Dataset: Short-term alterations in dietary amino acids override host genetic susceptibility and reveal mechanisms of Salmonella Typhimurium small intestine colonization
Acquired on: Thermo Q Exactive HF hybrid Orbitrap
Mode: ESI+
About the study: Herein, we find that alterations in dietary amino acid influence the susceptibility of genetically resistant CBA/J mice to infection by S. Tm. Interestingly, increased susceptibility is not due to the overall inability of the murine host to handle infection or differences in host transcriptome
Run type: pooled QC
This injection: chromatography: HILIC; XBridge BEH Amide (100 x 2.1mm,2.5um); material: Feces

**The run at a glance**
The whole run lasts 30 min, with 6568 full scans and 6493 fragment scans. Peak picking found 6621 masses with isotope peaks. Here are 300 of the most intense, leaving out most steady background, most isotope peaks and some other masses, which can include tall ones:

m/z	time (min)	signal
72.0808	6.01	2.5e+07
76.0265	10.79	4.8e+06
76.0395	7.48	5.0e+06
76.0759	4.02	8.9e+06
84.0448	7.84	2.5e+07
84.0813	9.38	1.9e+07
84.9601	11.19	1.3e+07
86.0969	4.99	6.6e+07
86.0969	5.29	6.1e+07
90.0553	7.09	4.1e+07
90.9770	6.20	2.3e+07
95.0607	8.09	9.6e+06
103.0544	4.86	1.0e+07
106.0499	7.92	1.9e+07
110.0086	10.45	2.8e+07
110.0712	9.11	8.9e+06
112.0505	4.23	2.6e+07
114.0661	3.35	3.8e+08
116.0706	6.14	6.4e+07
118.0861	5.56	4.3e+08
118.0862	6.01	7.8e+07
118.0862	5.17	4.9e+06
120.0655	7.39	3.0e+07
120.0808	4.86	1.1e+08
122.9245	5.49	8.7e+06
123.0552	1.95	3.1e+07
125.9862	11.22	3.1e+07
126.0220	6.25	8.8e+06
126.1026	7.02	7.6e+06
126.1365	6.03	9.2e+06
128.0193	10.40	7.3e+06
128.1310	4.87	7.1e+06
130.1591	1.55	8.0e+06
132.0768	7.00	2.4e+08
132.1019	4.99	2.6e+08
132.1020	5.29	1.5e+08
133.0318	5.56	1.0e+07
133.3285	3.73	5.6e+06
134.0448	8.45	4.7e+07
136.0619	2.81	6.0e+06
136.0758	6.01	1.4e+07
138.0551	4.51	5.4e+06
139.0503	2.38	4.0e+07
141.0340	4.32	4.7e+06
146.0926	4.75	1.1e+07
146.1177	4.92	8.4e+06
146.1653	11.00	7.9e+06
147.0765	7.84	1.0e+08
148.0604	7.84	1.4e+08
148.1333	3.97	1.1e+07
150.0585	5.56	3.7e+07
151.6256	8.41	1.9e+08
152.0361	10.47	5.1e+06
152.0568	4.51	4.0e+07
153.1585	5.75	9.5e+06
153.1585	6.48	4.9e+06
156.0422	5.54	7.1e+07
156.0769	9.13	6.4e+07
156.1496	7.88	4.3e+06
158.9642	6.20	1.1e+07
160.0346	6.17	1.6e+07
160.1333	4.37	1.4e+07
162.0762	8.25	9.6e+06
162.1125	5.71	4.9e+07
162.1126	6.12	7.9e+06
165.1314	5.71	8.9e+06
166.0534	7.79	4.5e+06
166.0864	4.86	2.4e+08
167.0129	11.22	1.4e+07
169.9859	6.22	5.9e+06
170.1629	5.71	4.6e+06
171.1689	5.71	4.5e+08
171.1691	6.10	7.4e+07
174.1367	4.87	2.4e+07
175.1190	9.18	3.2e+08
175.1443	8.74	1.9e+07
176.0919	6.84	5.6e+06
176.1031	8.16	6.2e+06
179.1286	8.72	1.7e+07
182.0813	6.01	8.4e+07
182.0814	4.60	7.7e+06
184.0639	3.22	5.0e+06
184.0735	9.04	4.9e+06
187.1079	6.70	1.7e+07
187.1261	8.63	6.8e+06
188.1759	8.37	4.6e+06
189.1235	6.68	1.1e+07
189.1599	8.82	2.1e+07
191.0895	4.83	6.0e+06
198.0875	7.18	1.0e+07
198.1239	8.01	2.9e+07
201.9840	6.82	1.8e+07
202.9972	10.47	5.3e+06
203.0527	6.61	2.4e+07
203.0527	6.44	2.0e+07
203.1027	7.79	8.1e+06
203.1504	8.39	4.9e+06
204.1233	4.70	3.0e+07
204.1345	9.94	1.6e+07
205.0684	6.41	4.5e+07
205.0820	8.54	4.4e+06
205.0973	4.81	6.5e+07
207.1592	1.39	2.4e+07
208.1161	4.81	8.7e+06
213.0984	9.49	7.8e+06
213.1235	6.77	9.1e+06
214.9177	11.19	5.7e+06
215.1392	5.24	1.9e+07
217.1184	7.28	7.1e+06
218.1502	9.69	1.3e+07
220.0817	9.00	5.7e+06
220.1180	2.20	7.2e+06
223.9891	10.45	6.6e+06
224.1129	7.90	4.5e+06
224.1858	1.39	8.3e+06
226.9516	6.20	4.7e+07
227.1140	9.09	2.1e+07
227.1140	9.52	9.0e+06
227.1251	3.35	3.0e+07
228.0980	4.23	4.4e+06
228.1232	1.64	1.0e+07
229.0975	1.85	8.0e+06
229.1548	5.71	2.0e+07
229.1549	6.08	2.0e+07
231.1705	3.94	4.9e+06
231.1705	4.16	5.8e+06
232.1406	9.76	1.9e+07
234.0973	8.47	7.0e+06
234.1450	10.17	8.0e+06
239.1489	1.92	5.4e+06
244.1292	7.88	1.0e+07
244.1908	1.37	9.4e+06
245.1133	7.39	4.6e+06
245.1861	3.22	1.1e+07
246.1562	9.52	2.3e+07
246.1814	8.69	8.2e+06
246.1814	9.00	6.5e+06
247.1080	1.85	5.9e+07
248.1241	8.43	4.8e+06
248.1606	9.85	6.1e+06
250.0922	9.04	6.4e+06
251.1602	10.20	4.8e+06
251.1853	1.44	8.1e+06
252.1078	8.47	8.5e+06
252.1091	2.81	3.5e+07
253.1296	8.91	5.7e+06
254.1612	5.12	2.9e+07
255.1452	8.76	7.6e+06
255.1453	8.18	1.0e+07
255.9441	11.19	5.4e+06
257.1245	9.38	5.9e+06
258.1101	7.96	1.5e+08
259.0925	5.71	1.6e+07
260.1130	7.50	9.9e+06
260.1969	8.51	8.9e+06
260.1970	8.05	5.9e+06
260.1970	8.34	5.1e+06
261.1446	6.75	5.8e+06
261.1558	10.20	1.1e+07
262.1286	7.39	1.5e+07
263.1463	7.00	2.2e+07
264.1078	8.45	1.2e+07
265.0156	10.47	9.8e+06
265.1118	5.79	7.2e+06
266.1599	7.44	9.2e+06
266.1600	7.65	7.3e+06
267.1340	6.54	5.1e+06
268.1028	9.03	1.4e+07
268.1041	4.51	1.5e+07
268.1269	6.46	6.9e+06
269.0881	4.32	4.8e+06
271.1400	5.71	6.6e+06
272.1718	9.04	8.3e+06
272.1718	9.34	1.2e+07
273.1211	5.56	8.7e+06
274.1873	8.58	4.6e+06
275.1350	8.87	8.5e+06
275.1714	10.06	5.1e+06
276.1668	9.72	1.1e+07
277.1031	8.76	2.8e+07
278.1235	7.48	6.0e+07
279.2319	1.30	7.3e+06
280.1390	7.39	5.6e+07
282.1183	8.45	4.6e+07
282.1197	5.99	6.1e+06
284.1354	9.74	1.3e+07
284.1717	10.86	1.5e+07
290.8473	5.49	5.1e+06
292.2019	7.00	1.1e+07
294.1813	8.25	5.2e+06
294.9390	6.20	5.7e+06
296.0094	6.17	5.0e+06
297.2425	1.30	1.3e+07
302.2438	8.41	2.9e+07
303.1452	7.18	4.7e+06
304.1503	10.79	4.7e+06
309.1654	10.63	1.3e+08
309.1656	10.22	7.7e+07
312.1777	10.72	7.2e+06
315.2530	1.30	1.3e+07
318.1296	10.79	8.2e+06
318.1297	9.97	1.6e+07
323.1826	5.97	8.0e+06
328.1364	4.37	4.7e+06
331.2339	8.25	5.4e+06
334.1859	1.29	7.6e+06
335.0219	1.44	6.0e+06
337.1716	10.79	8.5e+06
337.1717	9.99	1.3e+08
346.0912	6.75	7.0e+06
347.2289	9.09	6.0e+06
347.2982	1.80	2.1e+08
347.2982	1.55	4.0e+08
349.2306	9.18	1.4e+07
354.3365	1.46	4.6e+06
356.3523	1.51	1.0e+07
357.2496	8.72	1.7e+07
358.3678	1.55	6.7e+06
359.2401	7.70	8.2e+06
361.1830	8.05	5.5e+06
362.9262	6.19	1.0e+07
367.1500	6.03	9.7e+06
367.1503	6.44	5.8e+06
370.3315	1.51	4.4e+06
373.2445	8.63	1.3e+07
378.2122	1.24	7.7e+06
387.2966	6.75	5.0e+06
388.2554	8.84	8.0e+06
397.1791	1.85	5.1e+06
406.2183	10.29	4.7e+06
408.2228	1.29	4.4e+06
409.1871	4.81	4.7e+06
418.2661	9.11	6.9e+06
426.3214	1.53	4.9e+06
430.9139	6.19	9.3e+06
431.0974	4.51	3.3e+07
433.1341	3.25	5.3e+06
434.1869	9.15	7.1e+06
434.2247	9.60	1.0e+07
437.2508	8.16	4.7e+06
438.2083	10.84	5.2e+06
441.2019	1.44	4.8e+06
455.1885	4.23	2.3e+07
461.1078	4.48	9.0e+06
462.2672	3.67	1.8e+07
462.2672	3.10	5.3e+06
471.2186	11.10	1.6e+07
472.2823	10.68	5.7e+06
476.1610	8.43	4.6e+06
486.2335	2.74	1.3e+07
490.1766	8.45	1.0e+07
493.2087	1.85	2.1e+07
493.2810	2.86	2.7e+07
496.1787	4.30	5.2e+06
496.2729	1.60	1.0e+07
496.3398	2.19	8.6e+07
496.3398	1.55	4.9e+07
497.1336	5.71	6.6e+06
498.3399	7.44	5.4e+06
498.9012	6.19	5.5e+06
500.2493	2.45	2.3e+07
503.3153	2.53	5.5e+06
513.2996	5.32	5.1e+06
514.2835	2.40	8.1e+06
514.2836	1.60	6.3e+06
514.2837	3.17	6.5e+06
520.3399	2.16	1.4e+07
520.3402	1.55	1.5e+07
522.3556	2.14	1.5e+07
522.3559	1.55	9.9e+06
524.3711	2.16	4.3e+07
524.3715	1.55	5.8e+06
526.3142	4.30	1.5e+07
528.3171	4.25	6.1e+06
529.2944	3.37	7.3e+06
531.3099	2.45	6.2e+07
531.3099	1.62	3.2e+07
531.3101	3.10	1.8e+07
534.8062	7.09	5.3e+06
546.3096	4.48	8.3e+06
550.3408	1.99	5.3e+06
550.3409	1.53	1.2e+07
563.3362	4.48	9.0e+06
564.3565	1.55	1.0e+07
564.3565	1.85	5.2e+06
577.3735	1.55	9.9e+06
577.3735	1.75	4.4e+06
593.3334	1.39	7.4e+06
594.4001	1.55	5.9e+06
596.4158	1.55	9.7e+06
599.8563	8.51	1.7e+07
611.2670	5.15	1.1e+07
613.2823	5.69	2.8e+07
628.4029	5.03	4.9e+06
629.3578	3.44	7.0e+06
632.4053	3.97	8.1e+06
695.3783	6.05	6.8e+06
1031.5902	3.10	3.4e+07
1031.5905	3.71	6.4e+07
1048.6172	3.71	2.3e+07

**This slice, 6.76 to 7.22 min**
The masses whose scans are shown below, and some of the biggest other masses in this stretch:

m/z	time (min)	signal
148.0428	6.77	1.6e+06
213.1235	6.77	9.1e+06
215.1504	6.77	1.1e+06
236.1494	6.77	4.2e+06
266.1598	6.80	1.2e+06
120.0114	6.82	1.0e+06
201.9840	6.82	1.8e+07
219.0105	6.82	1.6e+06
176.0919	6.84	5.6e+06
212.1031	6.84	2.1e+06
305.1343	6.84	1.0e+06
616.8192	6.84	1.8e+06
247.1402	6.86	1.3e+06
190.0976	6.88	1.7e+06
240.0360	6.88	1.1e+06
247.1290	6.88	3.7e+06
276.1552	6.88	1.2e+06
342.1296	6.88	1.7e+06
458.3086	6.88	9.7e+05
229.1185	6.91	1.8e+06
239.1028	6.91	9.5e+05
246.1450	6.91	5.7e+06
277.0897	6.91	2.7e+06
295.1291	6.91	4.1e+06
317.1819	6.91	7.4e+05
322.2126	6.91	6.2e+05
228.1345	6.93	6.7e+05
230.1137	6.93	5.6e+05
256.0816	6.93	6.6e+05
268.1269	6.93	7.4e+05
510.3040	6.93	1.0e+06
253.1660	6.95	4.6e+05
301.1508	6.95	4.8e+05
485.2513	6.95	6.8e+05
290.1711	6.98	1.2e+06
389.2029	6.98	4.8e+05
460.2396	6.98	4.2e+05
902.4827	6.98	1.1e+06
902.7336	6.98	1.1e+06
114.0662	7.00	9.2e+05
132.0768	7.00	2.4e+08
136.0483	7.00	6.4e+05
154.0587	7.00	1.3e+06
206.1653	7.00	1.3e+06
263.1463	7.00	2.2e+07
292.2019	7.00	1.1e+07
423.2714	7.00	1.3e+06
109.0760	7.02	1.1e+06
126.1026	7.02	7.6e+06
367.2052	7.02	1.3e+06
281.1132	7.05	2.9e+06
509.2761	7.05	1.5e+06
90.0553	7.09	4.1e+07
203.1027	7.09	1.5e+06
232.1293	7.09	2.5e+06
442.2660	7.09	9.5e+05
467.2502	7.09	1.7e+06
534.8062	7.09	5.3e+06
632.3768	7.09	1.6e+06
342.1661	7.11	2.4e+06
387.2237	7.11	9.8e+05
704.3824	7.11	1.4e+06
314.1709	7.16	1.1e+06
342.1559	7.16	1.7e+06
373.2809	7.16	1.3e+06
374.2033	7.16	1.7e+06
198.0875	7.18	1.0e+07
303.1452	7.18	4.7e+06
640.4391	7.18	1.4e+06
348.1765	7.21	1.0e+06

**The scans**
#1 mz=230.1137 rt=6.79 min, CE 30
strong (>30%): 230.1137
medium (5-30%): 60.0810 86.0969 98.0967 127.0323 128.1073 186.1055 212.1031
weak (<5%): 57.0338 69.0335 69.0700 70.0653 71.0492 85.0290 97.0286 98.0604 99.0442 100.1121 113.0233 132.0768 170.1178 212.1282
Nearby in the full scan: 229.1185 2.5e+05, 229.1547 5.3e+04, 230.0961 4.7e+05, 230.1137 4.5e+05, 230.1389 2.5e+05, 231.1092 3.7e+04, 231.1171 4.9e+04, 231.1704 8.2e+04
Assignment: Tentative composition C9H16N3O4+. This ion alone may not settle the call. The spectrum may be mixed.
Fragment ions: 230.1137: precursor; 212.1031: C9H14N3O3+; 132.0768: C4H10N3O2+; 128.1073: C7H14NO+; 113.0233: C5H5O3+; 100.1121: C6H14N+; 99.0442: C5H7O2+; 98.0967: C6H12N+; 98.0604: C5H8NO+; 97.0286: C5H5O2+; 86.0969: C5H12N+; 85.0290: C4H5O2+; 71.0492: C4H7O+; 70.0653: C4H8N+; 69.0700: C5H9+; 69.0335: C4H5O+; 60.0810: C3H10N+; 57.0338: C3H5O+

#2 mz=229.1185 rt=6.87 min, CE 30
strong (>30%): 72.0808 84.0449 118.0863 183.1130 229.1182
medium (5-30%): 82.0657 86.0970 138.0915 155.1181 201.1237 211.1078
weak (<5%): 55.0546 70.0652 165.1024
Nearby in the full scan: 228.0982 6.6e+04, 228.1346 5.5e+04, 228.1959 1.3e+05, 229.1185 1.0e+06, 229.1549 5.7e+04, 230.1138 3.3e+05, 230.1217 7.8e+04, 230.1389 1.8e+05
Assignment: Composition C10H17N2O4+; not identified further.
Fragment ions: 229.1182: precursor; 211.1078: C10H15N2O3+; 201.1237: C9H17N2O3+; 183.1130: C9H15N2O2+; 155.1181: C8H15N2O+; 138.0915: C8H12NO+; 118.0863: C5H12NO2+; 86.0970: C5H12N+; 84.0449: C4H6NO+; 82.0657: C5H8N+; 72.0808: C4H10N+; 70.0652: C4H8N+

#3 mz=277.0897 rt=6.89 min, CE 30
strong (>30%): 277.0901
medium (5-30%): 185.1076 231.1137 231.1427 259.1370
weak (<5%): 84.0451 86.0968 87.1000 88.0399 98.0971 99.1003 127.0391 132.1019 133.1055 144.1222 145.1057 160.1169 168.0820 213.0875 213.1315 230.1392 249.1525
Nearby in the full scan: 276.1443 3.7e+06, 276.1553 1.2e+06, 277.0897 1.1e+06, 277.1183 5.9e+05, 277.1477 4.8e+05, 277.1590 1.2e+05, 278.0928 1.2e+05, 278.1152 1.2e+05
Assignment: Low-mass fragments fit 127.0391 C6H7O3+, 86.0968 C5H12N+. Possible markers: 86.0968 (leucine or isoleucine immonium). The spectrum may be mixed.

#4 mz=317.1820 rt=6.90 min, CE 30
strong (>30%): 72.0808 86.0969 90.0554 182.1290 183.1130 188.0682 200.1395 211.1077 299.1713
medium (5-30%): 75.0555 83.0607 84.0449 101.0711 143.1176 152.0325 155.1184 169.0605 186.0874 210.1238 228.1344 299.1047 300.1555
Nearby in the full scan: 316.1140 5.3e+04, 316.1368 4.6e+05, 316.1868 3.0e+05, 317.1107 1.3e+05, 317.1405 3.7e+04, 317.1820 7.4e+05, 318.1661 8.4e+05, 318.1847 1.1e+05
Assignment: [M+H]+ of C13H24N4O5; a weak lead is Gln-Val-Ala, CC(NC(=O)C(NC(=O)C(N)CCC(N)=O)C(C)C)C(=O)O or something close to it.
Fragment ions: 300.1555: C13H22N3O5+; 299.1713: C13H23N4O4+; 228.1344: C10H18N3O3+; 211.1077: C10H15N2O3+; 210.1238: C10H16N3O2+; 200.1395: C9H18N3O2+; 186.0874: C7H12N3O3+; 183.1130: C9H15N2O2+; 182.1290: C9H16N3O+; 169.0605: C7H9N2O3+; 155.1184: C8H15N2O+; 152.0325: C5H4N4O2+•; 143.1176: C7H15N2O+; 101.0711: C4H9N2O+; 90.0554: C3H8NO2+; 86.0969: C5H12N+; 84.0449: C4H6NO+; 83.0607: C4H7N2+; 75.0555: C2H7N2O+; 72.0808: C4H10N+
Ranked candidates for C13H24N4O5 [M+H]+: Gln-Val-Ala, CC(NC(=O)C(NC(=O)C(N)CCC(N)=O)C(C)C)C(=O)O 36%; none of these 64%

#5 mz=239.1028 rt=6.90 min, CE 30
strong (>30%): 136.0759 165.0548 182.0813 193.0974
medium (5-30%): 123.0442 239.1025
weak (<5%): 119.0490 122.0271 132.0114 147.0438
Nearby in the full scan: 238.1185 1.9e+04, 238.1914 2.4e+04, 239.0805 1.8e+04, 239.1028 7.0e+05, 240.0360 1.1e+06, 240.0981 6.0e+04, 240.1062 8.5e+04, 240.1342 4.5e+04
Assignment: [M+H]+ of Gly-Tyr (C11H14N2O4); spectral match. NCC(O)=NC(Cc1ccc(O)cc1)C(=O)O.
Fragment ions: 239.1025: precursor; 193.0974: C10H13N2O2+; 182.0813: C9H12NO3+; 165.0548: C9H9O3+ from *C(Cc1ccc(O)cc1)C(=O)O; 147.0438: C9H7O2+; 136.0759: C8H10NO+ tyrosine immonium; 123.0442: C7H7O2+; 119.0490: C8H7O+

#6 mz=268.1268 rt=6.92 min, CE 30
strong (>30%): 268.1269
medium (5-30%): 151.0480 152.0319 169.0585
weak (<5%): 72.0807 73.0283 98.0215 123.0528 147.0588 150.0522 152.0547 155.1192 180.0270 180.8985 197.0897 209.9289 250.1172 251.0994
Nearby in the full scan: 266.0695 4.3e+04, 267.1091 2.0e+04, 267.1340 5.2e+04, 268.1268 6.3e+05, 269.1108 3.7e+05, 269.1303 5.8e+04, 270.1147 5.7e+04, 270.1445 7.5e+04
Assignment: C10H19N3NaO4+; most likely C10H19N3O4 as [M+Na]+. No structure assigned.
Fragment ions: 268.1269: precursor; 250.1172: C10H17N3NaO3+; 169.0585: C5H10N2NaO3+; 152.0319: C5H7NNaO3+; 151.0480: C5H8N2NaO2+; 73.0283: C3H5O2+
Ranked candidates for C10H19N3O4 [M+Na]+: H-Val-Gln-OH, CC(C)C(N)C(=O)NC(CCC(N)=O)C(=O)O 29%; Glutaminyl-Valine, CC(C)C(NC(=O)C(N)CCC(N)=O)C(=O)O 6%; none of these 65%

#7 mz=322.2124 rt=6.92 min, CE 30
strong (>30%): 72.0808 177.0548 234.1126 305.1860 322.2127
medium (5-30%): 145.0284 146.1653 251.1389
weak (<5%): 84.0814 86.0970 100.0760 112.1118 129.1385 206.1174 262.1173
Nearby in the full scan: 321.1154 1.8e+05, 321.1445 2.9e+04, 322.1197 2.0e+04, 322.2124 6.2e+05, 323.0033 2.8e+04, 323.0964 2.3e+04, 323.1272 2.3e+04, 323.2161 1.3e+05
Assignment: C17H28N3O3+; most likely C17H27N3O3 as [M+H]+. No structure assigned.
Fragment ions: 322.2127: precursor; 305.1860: C17H25N2O3+; 251.1389: C13H19N2O3+; 234.1126: C13H16NO3+; 177.0548: C10H9O3+; 146.1653: C7H20N3+; 145.0284: C9H5O2+; 72.0808: C4H10N+
Ranked candidates for C17H27N3O3 [M+H]+: COc1cc(C=CC(=O)NCCCNCCCCN)ccc1O (in silico) 18%; COc1cc(C=CC(=O)NCCCCNCCCN)ccc1O 16%; none of these 66%

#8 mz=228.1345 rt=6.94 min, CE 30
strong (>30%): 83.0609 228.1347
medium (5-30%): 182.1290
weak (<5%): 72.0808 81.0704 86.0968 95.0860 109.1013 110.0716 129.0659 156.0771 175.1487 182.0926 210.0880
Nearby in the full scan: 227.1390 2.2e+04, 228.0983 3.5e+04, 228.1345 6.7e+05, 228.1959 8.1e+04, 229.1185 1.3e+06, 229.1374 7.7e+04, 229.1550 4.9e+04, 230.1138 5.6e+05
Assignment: Comes out with scan 4, whose fragments include this mass, so it may be a piece broken off in the ion source. Going by this scan only: Tentative composition C10H18N3O3+. Possibly formed in the source.
Fragment ions: 228.1347: precursor; 182.1290: C9H16N3O+; 156.0771: C6H10N3O2+; 110.0716: C5H8N3+; 95.0860: C7H11+; 86.0968: C5H12N+; 83.0609: C4H7N2+

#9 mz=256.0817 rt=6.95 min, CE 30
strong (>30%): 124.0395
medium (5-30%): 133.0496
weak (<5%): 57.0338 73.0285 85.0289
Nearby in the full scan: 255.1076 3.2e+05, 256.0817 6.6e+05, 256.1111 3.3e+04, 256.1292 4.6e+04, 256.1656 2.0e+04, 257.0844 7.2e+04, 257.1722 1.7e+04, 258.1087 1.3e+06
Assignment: Likely ribosylnicotinic acid, O=C([O-])c1ccc[n+](C2OC(CO)C(O)C2O)c1 (C11H14NO6, [M]+). Class: Organooxygen compounds.
Fragment ions: 133.0496: C5H9O4+ from *C1OC(CO)C(O)C1O; 124.0395: C6H6NO2+ from *[n+]1cccc(C(=O)[O-])c1
Ranked candidates for C11H13NO6 [M]+: ribosylnicotinic acid, O=C([O-])c1ccc[n+](C2OC(CO)C(O)C2O)c1 83%; none of these 17%

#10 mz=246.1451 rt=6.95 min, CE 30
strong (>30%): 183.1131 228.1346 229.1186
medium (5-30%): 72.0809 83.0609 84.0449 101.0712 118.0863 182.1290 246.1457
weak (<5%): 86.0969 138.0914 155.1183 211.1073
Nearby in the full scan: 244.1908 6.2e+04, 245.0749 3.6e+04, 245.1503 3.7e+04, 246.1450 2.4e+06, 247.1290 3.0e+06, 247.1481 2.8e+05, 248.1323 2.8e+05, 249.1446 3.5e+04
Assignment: Appears at about the same time as scan 6, and the two masses fit one molecule, C10H19N3O4, as [M+Na]+ there and [M+H]+ here. So this ion is probably C10H20N3O4+.
Fragment ions: 246.1457: precursor; 229.1186: C10H17N2O4+; 228.1346: C10H18N3O3+; 183.1131: C9H15N2O2+; 182.1290: C9H16N3O+; 118.0863: C5H12NO2+; 101.0712: C4H9N2O+; 84.0449: C4H6NO+; 83.0609: C4H7N2+; 72.0809: C4H10N+
Ranked candidates for C10H19N3O4 [M+H]+: Glutaminyl-Valine, CC(C)C(NC(=O)C(N)CCC(N)=O)C(=O)O 45%; none of these 55%

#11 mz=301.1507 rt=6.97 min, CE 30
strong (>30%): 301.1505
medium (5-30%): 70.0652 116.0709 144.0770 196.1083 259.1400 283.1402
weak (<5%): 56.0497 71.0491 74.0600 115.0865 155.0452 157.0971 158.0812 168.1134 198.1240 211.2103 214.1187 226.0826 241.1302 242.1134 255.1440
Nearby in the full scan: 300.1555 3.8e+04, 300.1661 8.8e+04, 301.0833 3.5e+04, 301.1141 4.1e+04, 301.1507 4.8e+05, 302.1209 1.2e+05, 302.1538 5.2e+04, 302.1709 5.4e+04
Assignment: C12H21N4O5+; most likely C12H20N4O5 as [M+H]+. No structure assigned.
Fragment ions: 301.1505: precursor; 283.1402: C12H19N4O4+; 259.1400: C10H19N4O4+; 242.1134: C10H16N3O4+; 241.1302: C10H17N4O3+; 226.0826: C9H12N3O4+; 214.1187: C9H16N3O3+; 198.1240: C9H16N3O2+; 196.1083: C9H14N3O2+; 158.0812: C7H12NO3+; 157.0971: C7H13N2O2+; 155.0452: C6H7N2O3+; 144.0770: C5H10N3O2+; 116.0709: C5H10NO2+; 115.0865: C5H11N2O+; 74.0600: C3H8NO+; 71.0491: C4H7O+; 70.0652: C4H8N+; 56.0497: C3H6N+
Ranked candidates for C12H20N4O5 [M+H]+: CC(=O)NC(CCCN=C1NC(=O)C(C)(CO)N1)C(=O)O (in silico) 15%; none of these 85%

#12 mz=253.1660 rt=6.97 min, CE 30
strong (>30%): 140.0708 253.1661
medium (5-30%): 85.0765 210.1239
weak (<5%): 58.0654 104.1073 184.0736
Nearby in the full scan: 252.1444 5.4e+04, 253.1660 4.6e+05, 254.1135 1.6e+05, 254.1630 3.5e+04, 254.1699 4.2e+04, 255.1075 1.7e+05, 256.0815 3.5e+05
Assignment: Ranked ion formulas (unconfirmed): C12H21N4O2+ 0.90. Top candidate: [M+H]+ of C12H20N4O2. Under C12H21N4O2+: peaks explained: 210.1239 C10H16N3O2+, 140.0708 C7H10NO2+, 85.0765 C4H9N2+, 58.0654 C3H8N+.

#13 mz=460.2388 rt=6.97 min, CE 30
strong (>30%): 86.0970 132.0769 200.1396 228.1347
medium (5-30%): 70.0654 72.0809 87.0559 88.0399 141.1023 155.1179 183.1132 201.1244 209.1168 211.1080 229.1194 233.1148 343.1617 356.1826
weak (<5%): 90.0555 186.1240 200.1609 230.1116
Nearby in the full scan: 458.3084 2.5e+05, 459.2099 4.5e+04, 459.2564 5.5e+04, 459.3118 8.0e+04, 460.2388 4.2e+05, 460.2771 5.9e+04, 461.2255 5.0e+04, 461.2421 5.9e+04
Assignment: C19H34N5O8+; most likely C19H33N5O8 as [M+H]+. No structure assigned. Class: Polypeptides.
Fragment ions: 356.1826: C16H26N3O6+; 343.1617: C14H23N4O6+; 229.1194: C10H17N2O4+; 228.1347: C10H18N3O3+; 211.1080: C10H15N2O3+; 209.1168: C12H17O3+; 201.1244: C9H17N2O3+; 200.1396: C9H18N3O2+; 186.1240: C8H16N3O2+; 183.1132: C9H15N2O2+; 155.1179: C8H15N2O+; 141.1023: C7H13N2O+; 132.0769: C4H10N3O2+; 90.0555: C3H8NO2+; 88.0399: C3H6NO2+; 87.0559: C3H7N2O+; 86.0970: C5H12N+; 72.0809: C4H10N+; 70.0654: C4H8N+

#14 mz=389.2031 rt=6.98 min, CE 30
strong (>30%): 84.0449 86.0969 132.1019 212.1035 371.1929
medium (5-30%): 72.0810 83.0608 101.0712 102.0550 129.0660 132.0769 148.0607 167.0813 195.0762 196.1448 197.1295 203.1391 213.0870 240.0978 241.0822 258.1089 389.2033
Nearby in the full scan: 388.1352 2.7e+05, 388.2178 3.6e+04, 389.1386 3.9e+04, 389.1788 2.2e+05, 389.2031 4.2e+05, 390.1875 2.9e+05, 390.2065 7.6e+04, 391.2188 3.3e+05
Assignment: C16H29N4O7+; most likely C16H28N4O7 as [M+H]+. No structure assigned. Class: Carboxylic acids and derivatives.
Fragment ions: 389.2033: precursor; 371.1929: C16H27N4O6+; 258.1089: C10H16N3O5+; 241.0822: C10H13N2O5+; 240.0978: C10H14N3O4+; 213.0870: C9H13N2O4+; 212.1035: C9H14N3O3+; 203.1391: C9H19N2O3+; 197.1295: C10H17N2O2+; 196.1448: C10H18N3O+; 195.0762: C9H11N2O3+; 167.0813: C8H11N2O2+; 148.0607: C5H10NO4+; 132.1019: C6H14NO2+; 132.0769: C4H10N3O2+; 129.0660: C5H9N2O2+; 102.0550: C4H8NO2+; 101.0712: C4H9N2O+; 86.0969: C5H12N+; 84.0449: C4H6NO+; 83.0608: C4H7N2+; 72.0810: C4H10N+
Ranked candidates for C16H28N4O7 [M+H]+: Gln-Glu-Leu, CC(C)CC(NC(=O)C(CCC(=O)O)NC(=O)C(N)CCC(N)=O)C(=O)O 34%; Gln-Glu-Ile, CCC(C)C(NC(=O)C(CCC(=O)O)NC(=O)C(N)CCC(N)=O)C(=O)O 9%; Glu-Gln-Leu, CC(C)CC(NC(=O)C(CCC(N)=O)NC(=O)C(N)CCC(=O)O)C(=O)O 8%; none of these 49%

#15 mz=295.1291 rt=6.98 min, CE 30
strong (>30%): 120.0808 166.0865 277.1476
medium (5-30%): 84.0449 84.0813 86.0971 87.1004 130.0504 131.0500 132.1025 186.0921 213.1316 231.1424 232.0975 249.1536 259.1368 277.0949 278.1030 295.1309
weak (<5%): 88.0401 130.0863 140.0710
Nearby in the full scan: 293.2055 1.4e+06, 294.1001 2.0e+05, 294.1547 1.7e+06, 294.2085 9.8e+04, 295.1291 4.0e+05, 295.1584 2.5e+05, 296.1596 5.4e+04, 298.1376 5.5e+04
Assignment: [M+H]+ of C14H18N2O5; best candidate, uncertain: Glutamylphenylalanine, NC(CCC(=O)NC(Cc1ccccc1)C(=O)O)C(=O)O.
Fragment ions: 295.1309: precursor; 278.1030: C14H16NO5+; 277.0949: C14H15NO5+•; 232.0975: C13H14NO3+; 186.0921: C12H12NO+; 166.0865: C9H12NO2+; 140.0710: C7H10NO2+; 132.1025: C6H14NO2+; 131.0500: C9H7O+; 130.0863: C6H12NO2+; 130.0504: C5H8NO3+; 120.0808: C8H10N+; 88.0401: C3H6NO2+; 86.0971: C5H12N+; 84.0813: C5H10N+; 84.0449: C4H6NO+
Ranked candidates for C14H18N2O5 [M+H]+: Glutamylphenylalanine, NC(CCC(=O)NC(Cc1ccccc1)C(=O)O)C(=O)O 56%; none of these 44%

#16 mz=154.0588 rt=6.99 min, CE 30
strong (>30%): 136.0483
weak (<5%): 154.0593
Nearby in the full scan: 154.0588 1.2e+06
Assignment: Likely Creatine, CN(CC(=O)O)C(=N)N (C4H9N3O2, [M+Na]+).
Fragment ions: 154.0593: precursor; 136.0483: C4H7N3NaO+
Ranked candidates for C4H9N3O2 [M+Na]+: Creatine, CN(CC(=O)O)C(=N)N 75%; 2-carbamimidamidopropanoic acid, CC(NC(=N)N)C(=O)O 6%; none of these 19%

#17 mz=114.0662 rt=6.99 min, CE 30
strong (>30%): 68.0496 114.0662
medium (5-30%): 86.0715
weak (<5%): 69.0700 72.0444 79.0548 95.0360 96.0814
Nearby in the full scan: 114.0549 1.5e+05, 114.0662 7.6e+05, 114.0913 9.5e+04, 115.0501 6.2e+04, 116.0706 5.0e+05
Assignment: Composition C4H8N3O+; not identified further.

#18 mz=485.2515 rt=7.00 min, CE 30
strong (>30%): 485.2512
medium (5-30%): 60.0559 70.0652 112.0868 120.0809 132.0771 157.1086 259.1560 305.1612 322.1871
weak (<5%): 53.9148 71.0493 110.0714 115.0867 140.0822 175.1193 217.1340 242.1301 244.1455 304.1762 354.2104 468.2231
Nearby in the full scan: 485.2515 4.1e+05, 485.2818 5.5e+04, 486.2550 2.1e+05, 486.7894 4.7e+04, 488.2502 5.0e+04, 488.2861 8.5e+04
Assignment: [M+H]+ of C24H32N6O5; probably Arg-Phe-Tyr, NC(N)=NCCCC(N)C(=O)NC(Cc1ccccc1)C(=O)NC(Cc1ccc(O)cc1)C(=O)O or a near isomer.
Fragment ions: 485.2512: precursor; 322.1871: C15H24N5O3+; 305.1612: C15H21N4O3+; 304.1762: C15H22N5O2+; 259.1560: C14H19N4O+; 244.1455: C14H18N3O+; 217.1340: C13H17N2O+; 175.1193: C6H15N4O2+; 157.1086: C6H13N4O+; 140.0822: C6H10N3O+; 132.0771: C4H10N3O2+; 120.0809: C8H10N+; 115.0867: C5H11N2O+; 112.0868: C5H10N3+; 110.0714: C5H8N3+; 71.0493: C4H7O+; 70.0652: C4H8N+

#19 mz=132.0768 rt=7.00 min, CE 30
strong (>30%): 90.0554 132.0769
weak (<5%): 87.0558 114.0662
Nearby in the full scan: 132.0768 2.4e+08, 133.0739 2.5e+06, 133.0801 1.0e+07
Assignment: Appears at about the same time as scan 16, and together they fit one molecule, C4H9N3O2, as [M+Na]+ there and [M+H]+ here. Likely Creatine, CN(CC(=O)O)C(=N)N (C4H9N3O2, [M+H]+). Class: Carboxylic acids and derivatives.
Fragment ions: 132.0769: precursor; 90.0554: C3H8NO2+; 87.0558: C3H7N2O+
Ranked candidates for C4H9N3O2 [M+H]+: Creatine, CN(CC(=O)O)C(=N)N 86%; none of these 14%

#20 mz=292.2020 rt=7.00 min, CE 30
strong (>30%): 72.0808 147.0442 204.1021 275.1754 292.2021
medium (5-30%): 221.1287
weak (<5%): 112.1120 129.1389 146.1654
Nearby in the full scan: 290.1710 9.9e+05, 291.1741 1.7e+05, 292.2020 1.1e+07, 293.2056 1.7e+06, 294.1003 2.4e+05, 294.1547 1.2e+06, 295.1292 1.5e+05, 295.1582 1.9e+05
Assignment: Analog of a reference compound (NCCCCNCCCNC(=O)C=Cc1ccccc1); mass difference +15.9949, +O. Ion C16H26N3O2+, neutral C16H25N3O2. Probably an extra oxygen (hydroxylated or oxidized form); the site is not known. The link is tentative.
Fragment ions: 292.2021: precursor; 275.1754: C16H23N2O2+; 221.1287: C12H17N2O2+; 204.1021: C12H14NO2+; 147.0442: C9H7O2+; 112.1120: C7H14N+; 72.0808: C4H10N+

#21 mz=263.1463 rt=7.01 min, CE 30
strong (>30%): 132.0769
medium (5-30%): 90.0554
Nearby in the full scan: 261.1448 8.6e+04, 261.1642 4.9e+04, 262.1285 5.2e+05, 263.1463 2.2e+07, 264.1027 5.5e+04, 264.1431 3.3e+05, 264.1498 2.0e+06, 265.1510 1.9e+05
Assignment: Comes out with scan 16, and together they fit one molecule, C4H9N3O2, as [M+Na]+ there and [2M+H]+ here. That would make the ion C8H19N6O4+.
Fragment ions: 132.0769: C4H10N3O2+; 90.0554: C3H8NO2+

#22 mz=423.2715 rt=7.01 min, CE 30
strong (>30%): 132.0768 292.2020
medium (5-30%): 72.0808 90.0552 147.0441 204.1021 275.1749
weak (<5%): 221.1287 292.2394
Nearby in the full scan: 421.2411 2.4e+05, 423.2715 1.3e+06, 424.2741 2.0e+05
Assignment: Low-mass fragments fit 90.0552 C3H8NO2+, 72.0808 C4H10N+.

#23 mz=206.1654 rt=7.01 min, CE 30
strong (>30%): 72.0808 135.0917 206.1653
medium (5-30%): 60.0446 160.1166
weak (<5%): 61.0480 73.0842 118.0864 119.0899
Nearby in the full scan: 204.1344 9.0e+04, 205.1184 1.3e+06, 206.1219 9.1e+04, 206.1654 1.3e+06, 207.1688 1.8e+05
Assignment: Composition C12H20N3+; not identified further.
Fragment ions: 206.1653: precursor; 135.0917: C8H11N2+; 72.0808: C4H10N+

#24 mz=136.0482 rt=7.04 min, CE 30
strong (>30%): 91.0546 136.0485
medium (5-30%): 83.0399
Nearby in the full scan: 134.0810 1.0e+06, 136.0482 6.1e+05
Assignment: Comes out with scan 16, whose fragments include this mass, so it may be a piece formed before the scan. Going by this scan only: Composition C4H7N3NaO+; not identified further. This ion alone may not settle the call.

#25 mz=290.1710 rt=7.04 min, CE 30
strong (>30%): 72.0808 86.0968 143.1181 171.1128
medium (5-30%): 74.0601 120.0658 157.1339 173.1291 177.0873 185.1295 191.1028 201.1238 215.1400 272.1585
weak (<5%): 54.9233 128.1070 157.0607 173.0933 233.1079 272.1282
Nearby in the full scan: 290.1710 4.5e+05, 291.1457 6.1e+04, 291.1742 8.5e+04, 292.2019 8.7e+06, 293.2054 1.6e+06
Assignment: [M+H]+ of C12H23N3O5; a weak lead is Val-Ala-Thr, CC(NC(=O)C(N)C(C)C)C(=O)NC(C(=O)O)C(C)O or something close to it.
Fragment ions: 215.1400: C10H19N2O3+; 201.1238: C9H17N2O3+; 191.1028: C7H15N2O4+; 185.1295: C9H17N2O2+; 177.0873: C6H13N2O4+; 173.1291: C8H17N2O2+; 171.1128: C8H15N2O2+; 157.1339: C8H17N2O+; 143.1181: C7H15N2O+; 128.1070: C7H14NO+; 120.0658: C4H10NO3+; 86.0968: C5H12N+; 74.0601: C3H8NO+; 72.0808: C4H10N+

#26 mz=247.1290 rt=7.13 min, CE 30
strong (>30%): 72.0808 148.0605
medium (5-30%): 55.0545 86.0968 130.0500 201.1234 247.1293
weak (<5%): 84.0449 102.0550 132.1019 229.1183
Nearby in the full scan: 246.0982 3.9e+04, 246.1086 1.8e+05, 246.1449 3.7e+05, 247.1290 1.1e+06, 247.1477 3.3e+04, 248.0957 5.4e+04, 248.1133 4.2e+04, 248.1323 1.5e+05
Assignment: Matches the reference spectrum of Val-Glu. Formula C10H18N2O5, ion [M+H]+, structure CC(C)C(N)C(=O)NC(CCC(=O)O)C(=O)O.
Fragment ions: 247.1293: precursor; 148.0605: C5H10NO4+ from *NC(CCC(=O)O)C(=O)O; 130.0500: C5H8NO3+; 102.0550: C4H8NO2+; 84.0449: C4H6NO+; 72.0808: C4H10N+ valine immonium; 55.0545: C4H7+

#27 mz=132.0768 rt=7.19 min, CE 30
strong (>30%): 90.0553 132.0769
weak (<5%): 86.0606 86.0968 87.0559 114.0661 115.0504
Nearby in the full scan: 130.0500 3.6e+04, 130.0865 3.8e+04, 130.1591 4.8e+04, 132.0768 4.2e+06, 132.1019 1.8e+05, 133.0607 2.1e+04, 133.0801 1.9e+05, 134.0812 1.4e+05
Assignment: Appears at about the same time as scan 16, and together they fit one molecule, C4H9N3O2, as [M+Na]+ there and [M+H]+ here. Likely Creatine, CN(CC(=O)O)C(=N)N (C4H9N3O2, [M+H]+).
Fragment ions: 132.0769: precursor; 90.0553: C3H8NO2+; 87.0559: C3H7N2O+
Ranked candidates for C4H9N3O2 [M+H]+: Creatine, CN(CC(=O)O)C(=N)N 88%; none of these 12%

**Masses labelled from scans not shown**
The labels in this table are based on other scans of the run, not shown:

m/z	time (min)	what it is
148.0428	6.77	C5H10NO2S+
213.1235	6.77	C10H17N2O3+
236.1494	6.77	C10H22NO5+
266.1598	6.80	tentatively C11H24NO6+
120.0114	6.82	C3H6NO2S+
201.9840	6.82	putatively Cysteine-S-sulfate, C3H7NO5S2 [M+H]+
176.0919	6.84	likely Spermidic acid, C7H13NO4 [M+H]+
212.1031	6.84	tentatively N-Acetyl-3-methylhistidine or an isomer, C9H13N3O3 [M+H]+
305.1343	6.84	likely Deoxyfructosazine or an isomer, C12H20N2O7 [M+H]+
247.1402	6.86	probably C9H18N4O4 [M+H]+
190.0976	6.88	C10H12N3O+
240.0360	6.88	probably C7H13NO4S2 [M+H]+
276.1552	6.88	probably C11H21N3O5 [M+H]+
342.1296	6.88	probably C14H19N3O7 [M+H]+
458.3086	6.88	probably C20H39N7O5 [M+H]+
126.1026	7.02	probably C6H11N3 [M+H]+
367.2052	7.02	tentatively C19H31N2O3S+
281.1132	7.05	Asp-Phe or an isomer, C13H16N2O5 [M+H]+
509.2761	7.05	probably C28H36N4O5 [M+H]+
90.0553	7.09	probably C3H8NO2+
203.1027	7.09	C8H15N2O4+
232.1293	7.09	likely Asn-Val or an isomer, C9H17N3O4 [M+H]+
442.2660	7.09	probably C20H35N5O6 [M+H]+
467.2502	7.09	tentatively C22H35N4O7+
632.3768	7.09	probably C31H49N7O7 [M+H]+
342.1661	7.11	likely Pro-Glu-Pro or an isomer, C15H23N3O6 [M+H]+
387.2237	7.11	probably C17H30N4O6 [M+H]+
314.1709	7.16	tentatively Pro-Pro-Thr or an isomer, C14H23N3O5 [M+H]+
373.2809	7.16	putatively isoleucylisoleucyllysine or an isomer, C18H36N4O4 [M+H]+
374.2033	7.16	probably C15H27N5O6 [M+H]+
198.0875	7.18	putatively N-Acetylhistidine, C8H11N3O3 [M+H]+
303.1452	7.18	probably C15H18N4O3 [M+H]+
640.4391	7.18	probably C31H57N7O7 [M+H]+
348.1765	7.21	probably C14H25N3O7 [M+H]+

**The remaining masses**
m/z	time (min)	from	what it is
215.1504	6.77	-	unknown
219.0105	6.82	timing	probably [M+NH4]+ of the molecule that gives 201.9840 (putatively Cysteine-S-sulfate)
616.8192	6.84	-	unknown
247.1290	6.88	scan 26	putatively Val-Glu, C10H18N2O5 [M+H]+
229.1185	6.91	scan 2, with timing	probably [M+H-H2O]+ of the molecule that gives 247.1290 (putatively Val-Glu)
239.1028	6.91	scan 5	putatively Gly-Tyr, C11H14N2O4 [M+H]+
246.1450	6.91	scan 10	probably C10H19N3O4 [M+H]+
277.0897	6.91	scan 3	unknown
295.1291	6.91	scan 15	tentatively Glutamylphenylalanine, C14H18N2O5 [M+H]+
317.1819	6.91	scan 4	tentatively Gln-Val-Ala or an isomer, C13H24N4O5 [M+H]+
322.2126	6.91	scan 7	probably C17H27N3O3 [M+H]+
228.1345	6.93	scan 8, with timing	C10H18N3O3+, probably an in-source fragment of the molecule that gives 317.1819 (tentatively Gln-Val-Ala or an isomer)
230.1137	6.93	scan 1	tentatively C9H16N3O4+ (the spectrum may be mixed)
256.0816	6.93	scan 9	likely ribosylnicotinic acid, C11H14NO6 [M]+
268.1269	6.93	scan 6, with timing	probably [M+Na]+ of the molecule that gives 246.1450 (C10H19N3O4)
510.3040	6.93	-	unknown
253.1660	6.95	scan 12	unknown
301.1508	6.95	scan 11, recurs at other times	probably C12H20N4O5 [M+H]+ (perhaps background, or a peak's tail)
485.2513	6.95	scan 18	likely Arg-Phe-Tyr or an isomer, C24H32N6O5 [M+H]+
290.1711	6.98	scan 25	tentatively Val-Ala-Thr or an isomer, C12H23N3O5 [M+H]+
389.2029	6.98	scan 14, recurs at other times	probably C16H28N4O7 [M+H]+ (perhaps background, or a peak's tail)
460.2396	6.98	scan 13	probably C19H33N5O8 [M+H]+
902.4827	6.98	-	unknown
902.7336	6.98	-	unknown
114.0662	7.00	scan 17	probably C4H8N3O+
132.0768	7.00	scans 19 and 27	likely Creatine, C4H9N3O2 [M+H]+
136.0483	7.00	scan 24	probably C4H7N3NaO+
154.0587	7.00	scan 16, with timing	probably [M+Na]+ of the molecule that gives 132.0768 (likely Creatine)
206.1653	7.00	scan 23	C12H20N3+
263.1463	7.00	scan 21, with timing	probably [2M+H]+ of the molecule that gives 132.0768 (likely Creatine)
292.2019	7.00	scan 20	C16H26N3O2+
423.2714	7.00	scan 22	unknown
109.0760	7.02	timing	probably [M+H-NH3]+ of the molecule that gives 126.1026 (C6H11N3)
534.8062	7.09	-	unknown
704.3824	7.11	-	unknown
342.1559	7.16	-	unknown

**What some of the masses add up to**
- At 6.82 min, 2 masses probably come from one molecule, putatively Cysteine-S-sulfate (C3H7NO5S2): 201.9840 [M+H]+ and 219.0105 [M+NH4]+.
- At 6.88 min, 2 masses probably come from one molecule, putatively Val-Glu (C10H18N2O5): 247.1290 [M+H]+ and 229.1185 [M+H-H2O]+.
- At 6.91 min, 2 masses probably come from one molecule, tentatively Gln-Val-Ala or an isomer (C13H24N4O5): 317.1819 [M+H]+ and 228.1345 fragment.
- At 6.91 min, 2 masses probably come from one molecule, C10H19N3O4: 246.1450 [M+H]+ and 268.1269 [M+Na]+.
- At 7.00 min, 3 masses probably come from one molecule, likely Creatine (C4H9N3O2): 132.0768 [M+H]+, 154.0587 [M+Na]+ and 263.1463 [2M+H]+.
- At 7.02 min, 2 masses probably come from one molecule, C6H11N3: 126.1026 [M+H]+ and 109.0760 [M+H-NH3]+.